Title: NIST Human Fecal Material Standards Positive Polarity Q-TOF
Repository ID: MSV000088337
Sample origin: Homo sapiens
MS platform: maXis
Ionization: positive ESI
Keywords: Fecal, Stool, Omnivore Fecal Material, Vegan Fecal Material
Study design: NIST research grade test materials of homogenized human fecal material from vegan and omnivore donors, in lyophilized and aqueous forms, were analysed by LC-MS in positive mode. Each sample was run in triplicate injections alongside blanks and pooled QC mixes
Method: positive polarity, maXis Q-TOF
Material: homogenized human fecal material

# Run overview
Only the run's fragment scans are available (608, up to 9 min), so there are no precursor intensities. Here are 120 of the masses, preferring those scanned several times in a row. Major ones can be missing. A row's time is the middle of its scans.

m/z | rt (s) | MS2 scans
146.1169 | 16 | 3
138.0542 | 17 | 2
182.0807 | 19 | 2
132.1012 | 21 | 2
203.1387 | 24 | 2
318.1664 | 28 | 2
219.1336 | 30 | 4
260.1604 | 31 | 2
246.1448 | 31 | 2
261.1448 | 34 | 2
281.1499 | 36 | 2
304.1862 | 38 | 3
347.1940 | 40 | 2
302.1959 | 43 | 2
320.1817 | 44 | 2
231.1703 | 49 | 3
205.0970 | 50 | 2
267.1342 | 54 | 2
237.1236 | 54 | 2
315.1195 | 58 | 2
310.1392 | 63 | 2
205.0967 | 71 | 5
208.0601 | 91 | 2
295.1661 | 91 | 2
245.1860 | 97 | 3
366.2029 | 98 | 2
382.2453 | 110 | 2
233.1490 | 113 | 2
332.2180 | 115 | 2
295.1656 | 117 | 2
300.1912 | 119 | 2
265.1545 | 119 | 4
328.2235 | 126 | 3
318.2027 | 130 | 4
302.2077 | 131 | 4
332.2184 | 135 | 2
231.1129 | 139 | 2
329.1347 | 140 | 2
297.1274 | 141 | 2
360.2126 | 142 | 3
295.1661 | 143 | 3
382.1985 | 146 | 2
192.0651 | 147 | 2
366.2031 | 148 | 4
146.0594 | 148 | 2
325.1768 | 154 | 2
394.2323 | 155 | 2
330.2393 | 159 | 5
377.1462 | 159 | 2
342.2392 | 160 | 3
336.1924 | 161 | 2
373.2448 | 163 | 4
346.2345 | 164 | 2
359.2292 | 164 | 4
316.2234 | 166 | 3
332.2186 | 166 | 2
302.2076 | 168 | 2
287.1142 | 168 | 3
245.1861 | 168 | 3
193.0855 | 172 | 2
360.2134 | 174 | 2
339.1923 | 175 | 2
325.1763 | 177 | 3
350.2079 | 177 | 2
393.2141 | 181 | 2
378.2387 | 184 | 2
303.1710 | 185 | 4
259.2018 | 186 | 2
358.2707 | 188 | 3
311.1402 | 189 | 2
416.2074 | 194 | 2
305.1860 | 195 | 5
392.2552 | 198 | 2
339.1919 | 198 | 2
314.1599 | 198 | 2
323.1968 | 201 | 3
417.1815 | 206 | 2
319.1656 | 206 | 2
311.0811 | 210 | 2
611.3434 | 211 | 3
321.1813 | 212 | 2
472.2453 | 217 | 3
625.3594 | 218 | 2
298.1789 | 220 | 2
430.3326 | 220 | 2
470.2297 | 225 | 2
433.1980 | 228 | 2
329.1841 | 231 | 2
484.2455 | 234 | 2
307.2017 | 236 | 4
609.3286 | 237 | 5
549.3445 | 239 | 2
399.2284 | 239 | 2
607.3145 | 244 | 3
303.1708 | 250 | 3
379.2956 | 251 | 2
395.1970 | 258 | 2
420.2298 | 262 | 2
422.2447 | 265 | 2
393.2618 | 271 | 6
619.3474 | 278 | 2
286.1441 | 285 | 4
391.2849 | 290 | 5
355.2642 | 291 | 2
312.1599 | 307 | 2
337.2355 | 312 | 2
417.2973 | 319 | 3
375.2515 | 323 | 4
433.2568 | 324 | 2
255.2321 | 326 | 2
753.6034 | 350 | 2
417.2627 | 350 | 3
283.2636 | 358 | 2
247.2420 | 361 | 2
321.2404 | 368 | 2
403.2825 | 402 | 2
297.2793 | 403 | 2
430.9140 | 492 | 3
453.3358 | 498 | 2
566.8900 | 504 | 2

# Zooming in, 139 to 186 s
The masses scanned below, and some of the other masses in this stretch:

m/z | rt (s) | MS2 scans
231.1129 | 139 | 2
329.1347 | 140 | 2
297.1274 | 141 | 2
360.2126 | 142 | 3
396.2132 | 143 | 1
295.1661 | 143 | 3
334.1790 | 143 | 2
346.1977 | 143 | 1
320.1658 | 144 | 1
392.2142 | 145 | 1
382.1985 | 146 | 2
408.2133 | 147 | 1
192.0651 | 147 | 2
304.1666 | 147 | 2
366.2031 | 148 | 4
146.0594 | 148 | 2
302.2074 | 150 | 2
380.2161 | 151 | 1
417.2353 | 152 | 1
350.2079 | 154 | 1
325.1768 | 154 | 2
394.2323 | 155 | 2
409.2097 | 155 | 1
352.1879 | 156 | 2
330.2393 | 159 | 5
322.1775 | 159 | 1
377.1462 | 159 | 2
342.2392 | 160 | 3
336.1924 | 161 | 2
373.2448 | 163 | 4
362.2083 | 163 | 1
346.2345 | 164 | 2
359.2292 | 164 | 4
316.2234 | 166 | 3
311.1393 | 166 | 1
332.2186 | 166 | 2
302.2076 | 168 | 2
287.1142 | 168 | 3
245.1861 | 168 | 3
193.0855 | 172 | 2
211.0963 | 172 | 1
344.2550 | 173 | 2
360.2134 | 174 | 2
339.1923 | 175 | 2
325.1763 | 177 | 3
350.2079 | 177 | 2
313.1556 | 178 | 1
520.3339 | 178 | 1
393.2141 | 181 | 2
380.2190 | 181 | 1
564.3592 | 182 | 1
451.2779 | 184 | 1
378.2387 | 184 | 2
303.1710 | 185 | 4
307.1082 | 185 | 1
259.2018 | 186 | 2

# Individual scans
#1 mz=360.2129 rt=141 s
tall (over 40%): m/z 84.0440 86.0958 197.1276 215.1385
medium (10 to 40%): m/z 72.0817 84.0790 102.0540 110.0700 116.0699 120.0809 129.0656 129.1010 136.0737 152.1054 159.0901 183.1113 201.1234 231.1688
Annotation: Tentatively Glu-Val-Leu, CC(C)CC(NC(=O)C(NC(=O)C(N)CCC(=O)O)C(C)C)C(=O)O or a related isomer (C16H29N3O6, [M+H]+). Confidence 0.51.
Annotated peaks: 84.0440 C4H6NO+ | 86.0958 C5H12N+ | 102.0540 C4H8NO2+ | 110.0700 C5H8N3+ | 116.0699 C5H10NO2+ | 129.0656 C5H9N2O2+ | 129.1010 C6H13N2O+ | 152.1054 C9H14NO+ | 159.0901 C10H11N2+ | 183.1113 C9H15N2O2+ loss of C7H15NO4 | 197.1276 C10H17N2O2+ loss of C6H13NO4 | 201.1234 C9H17N2O3+ loss of C7H13NO3 | 215.1385 C10H19N2O3+ loss of C6H11NO3 | 231.1688 C11H23N2O3+ loss of C5H7NO3
Ranked candidates for C16H29N3O6 [M+H]+: Glu-Val-Leu, CC(C)CC(NC(=O)C(NC(=O)C(N)CCC(=O)O)C(C)C)C(=O)O: 0.11 | Glu-Leu-Val, CC(C)CC(NC(=O)C(N)CCC(=O)O)C(=O)NC(C(=O)O)C(C)C: 0.09 | Glu-Val-Ile, CCC(C)C(NC(=O)C(NC(=O)C(N)CCC(=O)O)C(C)C)C(=O)O: 0.04 | Glu-Ile-Val, CCC(C)C(NC(=O)C(N)CCC(=O)O)C(=O)NC(C(=O)O)C(C)C: 0.04 | other: 0.72

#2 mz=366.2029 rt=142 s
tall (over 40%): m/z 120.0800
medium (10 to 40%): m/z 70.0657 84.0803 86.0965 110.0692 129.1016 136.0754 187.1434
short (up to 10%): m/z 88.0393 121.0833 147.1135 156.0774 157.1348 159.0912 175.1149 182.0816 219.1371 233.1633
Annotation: Likely formula C18H27N3O5 ([M+H]+, ion C18H28N3O5+). Confidence 0.96.
Annotated peaks: 70.0657 C4H8N+ | 84.0803 C5H10N+ | 86.0965 C5H12N+ | 88.0393 C3H6NO2+ | 129.1016 C6H13N2O+ | 136.0754 C8H10NO+ | 159.0912 C10H11N2+ | 187.1434 C9H19N2O2+ loss of C9H9NO3 | 219.1371 C14H19O2+ loss of C4H9N3O3 | 233.1633 C14H21N2O+ loss of C4H7NO4
Ranked candidates for C18H27N3O5 [M+H]+: Leu-Phe-Ser, CC(C)CC(N)C(=O)NC(Cc1ccccc1)C(=O)NC(CO)C(=O)O: 0.15 | Leu-Ser-Phe, CC(C)CC(N)C(=O)NC(CO)C(=O)NC(Cc1ccccc1)C(=O)O: 0.04 | other: 0.81

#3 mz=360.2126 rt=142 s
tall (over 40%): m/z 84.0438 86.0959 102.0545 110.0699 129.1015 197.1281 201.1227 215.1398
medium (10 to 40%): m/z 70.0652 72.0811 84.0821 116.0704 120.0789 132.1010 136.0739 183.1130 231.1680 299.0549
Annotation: Tentatively Glu-Val-Leu, CC(C)CC(NC(=O)C(NC(=O)C(N)CCC(=O)O)C(C)C)C(=O)O or a related isomer (C16H29N3O6, [M+H]+). This scan alone may not settle the call. Confidence 0.50.
Annotated peaks: 70.0652 C4H8N+ | 72.0811 C4H10N+ | 84.0438 C4H6NO+ | 86.0959 C5H12N+ | 102.0545 C4H8NO2+ | 110.0699 C5H8N3+ | 116.0704 C5H10NO2+ | 129.1015 C6H13N2O+ | 132.1010 C6H14NO2+ | 183.1130 C9H15N2O2+ loss of C7H15NO4 | 197.1281 C10H17N2O2+ loss of C6H13NO4 | 201.1227 C9H17N2O3+ loss of C7H13NO3 | 215.1398 C13H17N3+•
Ranked candidates for C16H29N3O6 [M+H]+: Glu-Val-Leu, CC(C)CC(NC(=O)C(NC(=O)C(N)CCC(=O)O)C(C)C)C(=O)O: 0.10 | Glu-Leu-Val, CC(C)CC(NC(=O)C(N)CCC(=O)O)C(=O)NC(C(=O)O)C(C)C: 0.08 | Glu-Val-Ile, CCC(C)C(NC(=O)C(NC(=O)C(N)CCC(=O)O)C(C)C)C(=O)O: 0.04 | Glu-Ile-Val, CCC(C)C(NC(=O)C(N)CCC(=O)O)C(=O)NC(C(=O)O)C(C)C: 0.03 | other: 0.75

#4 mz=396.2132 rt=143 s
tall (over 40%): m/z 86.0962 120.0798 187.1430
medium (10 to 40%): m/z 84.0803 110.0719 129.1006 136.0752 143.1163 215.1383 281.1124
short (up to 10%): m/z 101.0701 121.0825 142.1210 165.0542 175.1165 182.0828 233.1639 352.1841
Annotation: Tentatively Leu-Tyr-Thr, CC(C)CC(N)C(=O)NC(Cc1ccc(O)cc1)C(=O)NC(C(=O)O)C(C)O or a related isomer (C19H29N3O6, [M+H]+). Confidence 0.51.
Annotated peaks: 84.0803 C5H10N+ | 86.0962 C5H12N+ | 101.0701 C4H9N2O+ | 136.0752 C8H10NO+ | 143.1163 C7H15N2O+ | 165.0542 C9H9O3+ | 187.1430 C9H19N2O2+ | 215.1383 C10H19N2O3+ loss of C9H11NO3 | 233.1639 C14H21N2O+ loss of C5H9NO5 | 281.1124 C13H17N2O5+ loss of C6H13NO | 352.1841 C17H26N3O5+ loss of C2H4O

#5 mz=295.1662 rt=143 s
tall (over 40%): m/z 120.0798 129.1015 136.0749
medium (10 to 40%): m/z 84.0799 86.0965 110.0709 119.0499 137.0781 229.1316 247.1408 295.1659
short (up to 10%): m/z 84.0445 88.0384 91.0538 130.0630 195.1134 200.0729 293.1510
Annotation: Tentatively H-Tyr-Ile-OH, CCC(C)C(NC(=O)C(N)Cc1ccc(O)cc1)C(=O)O or a related isomer (C15H22N2O4, [M+H]+). Confidence 0.56.
Annotated peaks: 84.0445 C4H6NO+ | 84.0799 C5H10N+ | 86.0965 C5H12N+ | 88.0384 C3H6NO2+ | 91.0538 C7H7+ | 129.1015 C6H13N2O+ loss of C9H10O3 | 136.0749 C8H10NO+ loss of C7H13NO3 | 229.1316 C14H17N2O+ | 295.1659 precursor
Ranked candidates for C15H22N2O4 [M+H]+: H-Tyr-Ile-OH, CCC(C)C(NC(=O)C(N)Cc1ccc(O)cc1)C(=O)O: 0.08 | H-Tyr-Leu-OH, CC(C)CC(NC(=O)C(N)Cc1ccc(O)cc1)C(=O)O: 0.04 | other: 0.88

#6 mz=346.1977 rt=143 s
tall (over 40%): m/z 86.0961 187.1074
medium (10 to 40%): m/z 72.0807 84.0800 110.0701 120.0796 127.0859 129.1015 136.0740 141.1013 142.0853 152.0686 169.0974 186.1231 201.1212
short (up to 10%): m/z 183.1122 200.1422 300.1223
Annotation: Likely formula C15H27N3O6 ([M+H]+, ion C15H28N3O6+). Confidence 0.97.
Annotated peaks: 72.0807 C4H10N+ | 84.0800 C5H10N+ | 86.0961 C5H12N+ | 110.0701 C5H8N3+ | 127.0859 C6H11N2O+ | 129.1015 C6H13N2O+ | 141.1013 C7H13N2O+ | 142.0853 C7H12NO2+ | 169.0974 C8H13N2O2+ loss of C7H15NO4 | 183.1122 C9H15N2O2+ loss of C6H13NO4 | 186.1231 C8H16N3O2+ loss of C7H12O4 | 187.1074 C8H15N2O3+ loss of C7H13NO3 | 200.1422 C14H18N+

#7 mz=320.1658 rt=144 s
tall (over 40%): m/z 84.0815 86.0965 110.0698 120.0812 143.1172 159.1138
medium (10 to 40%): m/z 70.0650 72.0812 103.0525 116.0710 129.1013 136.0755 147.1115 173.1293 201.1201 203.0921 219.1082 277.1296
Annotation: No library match. Formula: undetermined. Low-mass fragments fit 136.0755 C8H10NO+, 86.0965 C5H12N+, 72.0812 C4H10N+, 70.0650 C4H8N+.

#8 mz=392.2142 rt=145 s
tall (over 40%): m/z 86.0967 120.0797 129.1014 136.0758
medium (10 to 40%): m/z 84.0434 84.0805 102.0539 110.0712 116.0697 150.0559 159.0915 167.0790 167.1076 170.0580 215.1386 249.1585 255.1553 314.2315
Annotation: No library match. Formula: undetermined. Low-mass fragments fit 136.0758 C8H10NO+, 116.0697 C5H10NO2+, 102.0539 C4H8NO2+, 86.0967 C5H12N+, 84.0805 C5H10N+, 84.0434 C4H6NO+.

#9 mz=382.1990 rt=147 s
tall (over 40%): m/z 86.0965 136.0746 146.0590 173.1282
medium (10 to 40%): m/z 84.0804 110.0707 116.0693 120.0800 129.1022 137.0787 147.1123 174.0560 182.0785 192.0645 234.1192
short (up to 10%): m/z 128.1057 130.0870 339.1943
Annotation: Tentatively Leu-Tyr-Ser, CC(C)CC(N)C(=O)NC(Cc1ccc(O)cc1)C(=O)NC(CO)C(=O)O or a related isomer (C18H27N3O6, [M+H]+). Confidence 0.51.
Annotated peaks: 84.0804 C5H10N+ | 86.0965 C5H12N+ | 110.0707 C5H8N3+ | 116.0693 C5H10NO2+ | 128.1057 C7H14NO+ | 129.1022 C6H13N2O+ | 136.0746 C8H10NO+ | 146.0590 C9H8NO+ | 147.1123 C6H15N2O2+ | 173.1282 C8H17N2O2+ | 192.0645 C10H10NO3+ loss of C8H18N2O3

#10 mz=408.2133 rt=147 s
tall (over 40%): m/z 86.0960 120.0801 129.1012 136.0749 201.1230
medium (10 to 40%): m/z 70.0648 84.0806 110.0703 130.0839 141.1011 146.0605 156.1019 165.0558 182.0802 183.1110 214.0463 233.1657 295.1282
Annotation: Likely formula C20H29N3O6 ([M+H]+, ion C20H30N3O6+). Confidence 0.91.
Annotated peaks: 70.0648 C4H8N+ | 84.0806 C5H10N+ | 86.0960 C5H12N+ | 110.0703 C5H8N3+ | 129.1012 C6H13N2O+ | 136.0749 C8H10NO+ | 141.1011 C7H13N2O+ | 156.1019 C8H14NO2+ | 165.0558 C12H7N+• | 182.0802 C9H12NO3+ | 201.1230 C9H17N2O3+ | 214.0463 C9H10O6+• | 295.1282 C14H19N2O5+ loss of C6H11NO

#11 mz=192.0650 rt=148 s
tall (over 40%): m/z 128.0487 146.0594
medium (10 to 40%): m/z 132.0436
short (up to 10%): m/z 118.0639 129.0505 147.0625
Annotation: Neutral formula C10H9NO3 ([M+H]+); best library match (2-oxo-2,3-dihydro-1H-indol-3-yl)acetic acid, SMILES O=C(O)CC1C(O)=Nc2ccccc21. The isomer 2-oxo-1,2,3,4-tetrahydroquinoline-4-carboxylic acid (O=C1CC(C(=O)O)c2ccccc2N1) fits about as well.
Annotated peaks: 118.0639 C8H8N+ loss of C2H2O3 | 128.0487 C9H6N+ loss of CH2O2 + H2O | 132.0436 C8H6NO+ loss of C2H4O2 | 146.0594 C9H8NO+ loss of CH2O2

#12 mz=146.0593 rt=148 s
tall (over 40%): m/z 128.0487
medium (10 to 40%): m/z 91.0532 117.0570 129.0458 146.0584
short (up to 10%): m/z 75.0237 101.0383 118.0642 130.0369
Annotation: Ion formula C9H8NO+; adduct and structure open. Confidence 1.00.
Annotated peaks: 91.0532 C7H7+ loss of C2HNO | 101.0383 C8H5+ loss of CH3NO | 117.0570 C8H7N+• | 118.0642 C8H8N+ loss of CO | 128.0487 C9H6N+ loss of H2O | 146.0584 precursor

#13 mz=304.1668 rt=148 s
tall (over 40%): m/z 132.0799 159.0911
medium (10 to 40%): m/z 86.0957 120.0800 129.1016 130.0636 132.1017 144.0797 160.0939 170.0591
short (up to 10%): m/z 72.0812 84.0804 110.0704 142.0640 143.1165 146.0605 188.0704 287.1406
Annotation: Likely tryptophylvaline, CC(C)C(NC(=O)C(N)Cc1c[nH]c2ccccc12)C(=O)O or a close isomer (C16H21N3O3, [M+H]+). Confidence 0.72. Likely class: Carboxylic acids and derivatives.
Annotated peaks: 72.0812 C4H10N+ | 84.0804 C5H10N+ | 86.0957 C5H12N+ | 110.0704 C5H8N3+ loss of C11H14O3 | 129.1016 C6H13N2O+ loss of C10H9NO2 | 130.0636 C9H8N+ loss of C7H14N2O3 | 132.0799 C9H10N+ loss of C7H12N2O3 | 132.1017 C6H14NO2+ loss of C10H8N2O | 142.0640 C10H8N+ loss of C6H14N2O3 | 143.1165 C7H15N2O+ loss of C9H7NO2 | 144.0797 C10H10N+ loss of C6H12N2O3 | 159.0911 C10H11N2+ loss of C6H11NO3 | 170.0591 C11H8NO+ loss of C5H14N2O2 | 188.0704 C11H10NO2+ loss of C5H12N2O

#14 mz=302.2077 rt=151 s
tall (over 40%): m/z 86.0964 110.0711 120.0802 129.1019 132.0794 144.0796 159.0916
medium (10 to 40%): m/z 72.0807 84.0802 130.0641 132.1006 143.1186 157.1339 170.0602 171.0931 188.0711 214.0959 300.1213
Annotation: Likely formula C14H27N3O4 ([M+H]+, ion C14H28N3O4+). Confidence 0.88.
Annotated peaks: 72.0807 C4H10N+ | 84.0802 C5H10N+ | 86.0964 C5H12N+ | 110.0711 C5H8N3+ loss of C9H20O4 | 129.1019 C6H13N2O+ loss of C8H15NO3 | 130.0641 C9H8N+ | 132.0794 C9H10N+ | 132.1006 C6H14NO2+ loss of C8H14N2O2 | 144.0796 C10H10N+ | 159.0916 C10H11N2+

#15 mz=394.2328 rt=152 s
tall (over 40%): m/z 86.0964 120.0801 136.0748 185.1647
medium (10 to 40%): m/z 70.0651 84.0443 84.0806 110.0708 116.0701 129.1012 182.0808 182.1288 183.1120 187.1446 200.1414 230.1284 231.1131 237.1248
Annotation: Likely formula C20H31N3O5 ([M+H]+, ion C20H32N3O5+). Confidence 0.71.
Annotated peaks: 70.0651 C4H8N+ | 84.0443 C4H6NO+ | 84.0806 C5H10N+ | 86.0964 C5H12N+ | 110.0708 C5H8N3+ | 116.0701 C5H10NO2+ | 129.1012 C6H13N2O+ | 136.0748 C8H10NO+ | 182.0808 C9H12NO3+ | 182.1288 C9H16N3O+ | 183.1120 C9H15N2O2+ | 185.1647 C10H21N2O+ | 200.1414 C14H18N+ loss of C6H14N2O5 | 230.1284 C13H16N3O+ loss of C7H16O4 | 231.1131 C13H15N2O2+ loss of C7H17NO3

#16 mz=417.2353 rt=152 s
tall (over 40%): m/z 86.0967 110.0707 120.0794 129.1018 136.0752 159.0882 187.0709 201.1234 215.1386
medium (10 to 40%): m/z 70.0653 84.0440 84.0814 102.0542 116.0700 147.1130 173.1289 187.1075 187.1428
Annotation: Likely formula C18H32N4O7 ([M+H]+, ion C18H33N4O7+). This scan alone may not settle the call. Confidence 0.84.
Annotated peaks: 70.0653 C4H8N+ | 84.0440 C4H6NO+ | 84.0814 C5H10N+ | 86.0967 C5H12N+ | 102.0542 C4H8NO2+ | 110.0707 C5H8N3+ | 116.0700 C5H10NO2+ | 129.1018 C6H13N2O+ | 136.0752 C8H10NO+ | 147.1130 C6H15N2O2+ | 187.0709 C7H11N2O4+ | 187.1075 C8H15N2O3+ | 187.1428 C9H19N2O2+ | 201.1234 C9H17N2O3+ | 215.1386 C10H19N2O3+

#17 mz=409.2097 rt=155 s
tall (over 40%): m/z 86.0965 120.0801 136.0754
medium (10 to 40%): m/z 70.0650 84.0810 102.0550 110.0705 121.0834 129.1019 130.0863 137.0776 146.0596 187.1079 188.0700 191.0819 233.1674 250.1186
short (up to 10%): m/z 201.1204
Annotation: Tentatively Tyr-Leu-Asn, CC(C)CC(NC(=O)C(N)Cc1ccc(O)cc1)C(=O)NC(CC(N)=O)C(=O)O or a related isomer (C19H28N4O6, [M+H]+). Confidence 0.51.
Annotated peaks: 70.0650 C4H8N+ | 84.0810 C5H10N+ | 86.0965 C5H12N+ | 102.0550 C4H8NO2+ | 110.0705 C5H8N3+ | 129.1019 C6H13N2O+ | 130.0863 C6H12NO2+ | 136.0754 C8H10NO+ | 146.0596 C9H8NO+ | 187.1079 C8H15N2O3+ | 188.0700 C11H10NO2+

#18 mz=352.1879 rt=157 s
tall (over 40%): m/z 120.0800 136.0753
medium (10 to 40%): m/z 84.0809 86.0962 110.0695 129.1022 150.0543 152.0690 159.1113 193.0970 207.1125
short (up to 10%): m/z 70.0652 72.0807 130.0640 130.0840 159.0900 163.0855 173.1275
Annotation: Likely formula C17H25N3O5 ([M+H]+, ion C17H26N3O5+). Confidence 0.90.
Annotated peaks: 70.0652 C4H8N+ | 72.0807 C4H10N+ | 84.0809 C5H10N+ | 86.0962 C5H12N+ | 129.1022 C6H13N2O+ | 130.0640 C9H8N+ | 136.0753 C8H10NO+ | 150.0543 C8H8NO2+ | 152.0690 C8H10NO2+ | 159.1113 C7H15N2O2+ loss of C10H11NO3 | 163.0855 C9H11N2O+ loss of C8H15NO4 | 173.1275 C8H17N2O2+ loss of C9H9NO3 | 193.0970 C10H13N2O2+ loss of C7H13NO3 | 207.1125 C11H15N2O2+ loss of C6H11NO3

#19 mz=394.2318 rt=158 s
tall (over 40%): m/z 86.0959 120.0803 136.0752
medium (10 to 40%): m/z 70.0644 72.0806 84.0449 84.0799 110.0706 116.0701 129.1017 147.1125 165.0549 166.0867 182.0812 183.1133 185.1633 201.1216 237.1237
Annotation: Ion formula probably C20H32N3O5+. Confidence 0.67.
Annotated peaks: 70.0644 C4H8N+ | 72.0806 C4H10N+ | 84.0449 C4H6NO+ | 84.0799 C5H10N+ | 86.0959 C5H12N+ | 110.0706 C5H8N3+ | 116.0701 C5H10NO2+ | 129.1017 C6H13N2O+ | 136.0752 C8H10NO+ | 147.1125 C6H15N2O2+ | 165.0549 C9H9O3+ | 182.0812 C9H12NO3+ | 185.1633 C10H21N2O+ | 201.1216 C9H17N2O3+ loss of C11H15NO2

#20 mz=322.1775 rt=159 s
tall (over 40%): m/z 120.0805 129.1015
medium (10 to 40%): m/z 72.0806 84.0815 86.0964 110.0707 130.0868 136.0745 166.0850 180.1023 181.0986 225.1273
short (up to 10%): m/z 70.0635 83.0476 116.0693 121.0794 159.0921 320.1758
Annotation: Likely formula C16H23N3O4 ([M+H]+, ion C16H24N3O4+). Confidence 0.83.
Annotated peaks: 72.0806 C4H10N+ | 86.0964 C5H12N+ | 110.0707 C5H8N3+ | 116.0693 C5H10NO2+ | 129.1015 C6H13N2O+ loss of C10H11NO3 | 136.0745 C8H10NO+ loss of C8H14N2O3 | 166.0850 C9H12NO2+ loss of C7H12N2O2

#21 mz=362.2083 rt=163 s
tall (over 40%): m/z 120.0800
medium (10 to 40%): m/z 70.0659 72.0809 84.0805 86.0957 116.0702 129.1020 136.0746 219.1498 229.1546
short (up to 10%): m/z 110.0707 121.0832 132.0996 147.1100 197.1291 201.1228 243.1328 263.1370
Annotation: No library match. Formula candidates: C19H28N3O4+, score 0.26. Low-mass fragments fit 129.1020 C6H13N2O+, 116.0702 C5H10NO2+, 110.0707 C5H8N3+, 86.0957 C5H12N+, 84.0805 C5H10N+, 72.0809 C4H10N+.

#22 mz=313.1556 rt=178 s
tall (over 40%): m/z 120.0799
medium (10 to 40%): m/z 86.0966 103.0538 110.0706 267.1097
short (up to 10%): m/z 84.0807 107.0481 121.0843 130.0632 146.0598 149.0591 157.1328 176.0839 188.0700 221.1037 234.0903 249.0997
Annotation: Likely Phe-Phe, NC(Cc1ccccc1)C(=O)NC(Cc1ccccc1)C(=O)O or a close isomer (C18H20N2O3, [M+H]+). Confidence 0.82. Likely class: Carboxylic acids and derivatives.
Annotated peaks: 84.0807 C5H10N+ | 86.0966 C5H12N+ | 103.0538 C8H7+ | 107.0481 C7H7O+ | 146.0598 C9H8NO+ loss of C9H13NO2 | 149.0591 C9H9O2+ loss of C9H12N2O | 188.0700 C11H10NO2+ loss of C7H11NO | 234.0903 C16H12NO+ | 249.0997 C16H13N2O+

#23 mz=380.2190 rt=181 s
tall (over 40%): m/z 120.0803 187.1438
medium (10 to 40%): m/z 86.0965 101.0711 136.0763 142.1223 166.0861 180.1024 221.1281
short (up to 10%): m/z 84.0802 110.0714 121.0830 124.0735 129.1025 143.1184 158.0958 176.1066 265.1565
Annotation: Tentatively Thr-Leu-Phe, CC(C)CC(NC(=O)C(N)C(C)O)C(=O)NC(Cc1ccccc1)C(=O)O or a related isomer (C19H29N3O5, [M+H]+). Confidence 0.52.
Annotated peaks: 84.0802 C5H10N+ | 86.0965 C5H12N+ | 101.0711 C4H9N2O+ | 110.0714 C5H8N3+ | 129.1025 C6H13N2O+ | 142.1223 C8H16NO+ | 158.0958 C11H12N+ | 166.0861 C9H12NO2+ | 176.1066 C11H14NO+ | 187.1438 C9H19N2O2+ loss of C10H11NO3 | 221.1281 C12H17N2O2+ loss of C7H13NO3
Ranked candidates for C19H29N3O5 [M+H]+: Thr-Leu-Phe, CC(C)CC(NC(=O)C(N)C(C)O)C(=O)NC(Cc1ccccc1)C(=O)O: 0.09 | Thr-Phe-Leu, CC(C)CC(NC(=O)C(Cc1ccccc1)NC(=O)C(N)C(C)O)C(=O)O: 0.06 | Thr-Phe-Ile, CCC(C)C(NC(=O)C(Cc1ccccc1)NC(=O)C(N)C(C)O)C(=O)O: 0.04 | Thr-Ile-Phe, CCC(C)C(NC(=O)C(N)C(C)O)C(=O)NC(Cc1ccccc1)C(=O)O: 0.04 | other: 0.77

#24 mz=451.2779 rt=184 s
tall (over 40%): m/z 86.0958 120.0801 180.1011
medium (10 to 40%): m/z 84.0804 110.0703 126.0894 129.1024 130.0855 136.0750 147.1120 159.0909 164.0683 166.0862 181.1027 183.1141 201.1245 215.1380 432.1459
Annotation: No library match. Formula: undetermined. Low-mass fragments fit 166.0862 C9H12NO2+, 159.0909 C10H11N2+, 147.1120 C6H15N2O2+, 129.1024 C6H13N2O+, 110.0703 C5H8N3+, 86.0958 C5H12N+, 84.0804 C5H10N+.

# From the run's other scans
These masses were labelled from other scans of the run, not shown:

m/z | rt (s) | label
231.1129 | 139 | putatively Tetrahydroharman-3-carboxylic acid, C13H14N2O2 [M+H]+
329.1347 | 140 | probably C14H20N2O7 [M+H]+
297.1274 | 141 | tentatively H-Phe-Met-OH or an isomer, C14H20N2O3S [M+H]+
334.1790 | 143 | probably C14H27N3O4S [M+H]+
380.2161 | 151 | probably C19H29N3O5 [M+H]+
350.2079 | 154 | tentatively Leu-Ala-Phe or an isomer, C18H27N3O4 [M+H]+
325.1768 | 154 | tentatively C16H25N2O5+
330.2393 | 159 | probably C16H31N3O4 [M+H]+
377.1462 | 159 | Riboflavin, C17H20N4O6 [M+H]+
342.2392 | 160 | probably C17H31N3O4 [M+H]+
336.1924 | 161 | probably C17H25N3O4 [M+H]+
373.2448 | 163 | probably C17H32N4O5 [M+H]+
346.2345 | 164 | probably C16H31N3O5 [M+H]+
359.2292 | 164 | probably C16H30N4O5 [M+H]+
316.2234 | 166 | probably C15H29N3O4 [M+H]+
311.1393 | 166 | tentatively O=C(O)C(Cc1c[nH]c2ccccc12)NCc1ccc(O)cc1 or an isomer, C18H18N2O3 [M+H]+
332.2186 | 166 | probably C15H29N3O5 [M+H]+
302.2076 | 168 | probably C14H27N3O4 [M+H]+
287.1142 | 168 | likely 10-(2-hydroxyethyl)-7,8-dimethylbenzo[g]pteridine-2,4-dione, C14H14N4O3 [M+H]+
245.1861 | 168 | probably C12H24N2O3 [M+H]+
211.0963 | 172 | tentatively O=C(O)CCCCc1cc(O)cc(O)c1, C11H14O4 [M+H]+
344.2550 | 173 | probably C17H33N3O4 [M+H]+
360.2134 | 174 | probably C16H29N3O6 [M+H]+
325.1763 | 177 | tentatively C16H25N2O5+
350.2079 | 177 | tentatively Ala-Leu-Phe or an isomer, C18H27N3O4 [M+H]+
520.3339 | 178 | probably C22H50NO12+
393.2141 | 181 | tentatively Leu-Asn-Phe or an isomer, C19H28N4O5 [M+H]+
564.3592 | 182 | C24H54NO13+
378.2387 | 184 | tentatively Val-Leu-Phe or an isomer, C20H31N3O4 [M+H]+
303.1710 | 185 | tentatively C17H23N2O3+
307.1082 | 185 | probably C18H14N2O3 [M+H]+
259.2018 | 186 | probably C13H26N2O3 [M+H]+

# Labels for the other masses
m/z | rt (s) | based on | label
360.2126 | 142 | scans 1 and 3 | tentatively Glu-Val-Leu or an isomer, C16H29N3O6 [M+H]+
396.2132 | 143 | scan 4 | tentatively Leu-Tyr-Thr or an isomer, C19H29N3O6 [M+H]+
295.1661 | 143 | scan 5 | tentatively H-Tyr-Ile-OH or an isomer, C15H22N2O4 [M+H]+
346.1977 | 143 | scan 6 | probably C15H27N3O6 [M+H]+
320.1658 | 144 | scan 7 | unknown
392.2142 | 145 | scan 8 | unknown
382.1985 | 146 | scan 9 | tentatively Leu-Tyr-Ser or an isomer, C18H27N3O6 [M+H]+
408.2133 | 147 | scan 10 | probably C20H29N3O6 [M+H]+
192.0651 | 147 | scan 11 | putatively (2-oxo-2,3-dihydro-1H-indol-3-yl)acetic acid or an isomer, C10H9NO3 [M+H]+
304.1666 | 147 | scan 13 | likely tryptophylvaline or an isomer, C16H21N3O3 [M+H]+
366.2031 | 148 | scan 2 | probably C18H27N3O5 [M+H]+
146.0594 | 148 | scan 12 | C9H8NO+
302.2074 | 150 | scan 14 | probably C14H27N3O4 [M+H]+
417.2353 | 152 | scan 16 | probably C18H32N4O7 [M+H]+
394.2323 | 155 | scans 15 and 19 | probably C20H31N3O5 [M+H]+
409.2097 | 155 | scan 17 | tentatively Tyr-Leu-Asn or an isomer, C19H28N4O6 [M+H]+
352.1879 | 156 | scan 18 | probably C17H25N3O5 [M+H]+
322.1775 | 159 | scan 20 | probably C16H23N3O4 [M+H]+
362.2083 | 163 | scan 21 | unknown
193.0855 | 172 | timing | probably [M+H-H2O]+ of the molecule that gives 211.0963 (tentatively O=C(O)CCCCc1cc(O)cc(O)c1)
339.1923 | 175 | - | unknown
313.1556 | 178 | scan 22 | likely Phe-Phe or an isomer, C18H20N2O3 [M+H]+
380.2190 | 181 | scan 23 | tentatively Thr-Leu-Phe or an isomer, C19H29N3O5 [M+H]+
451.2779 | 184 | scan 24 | unknown

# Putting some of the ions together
- At 172 s, 2 masses probably come from one molecule, tentatively O=C(O)CCCCc1cc(O)cc(O)c1 (C11H14O4): 211.0963 [M+H]+ and 193.0855 [M+H-H2O]+.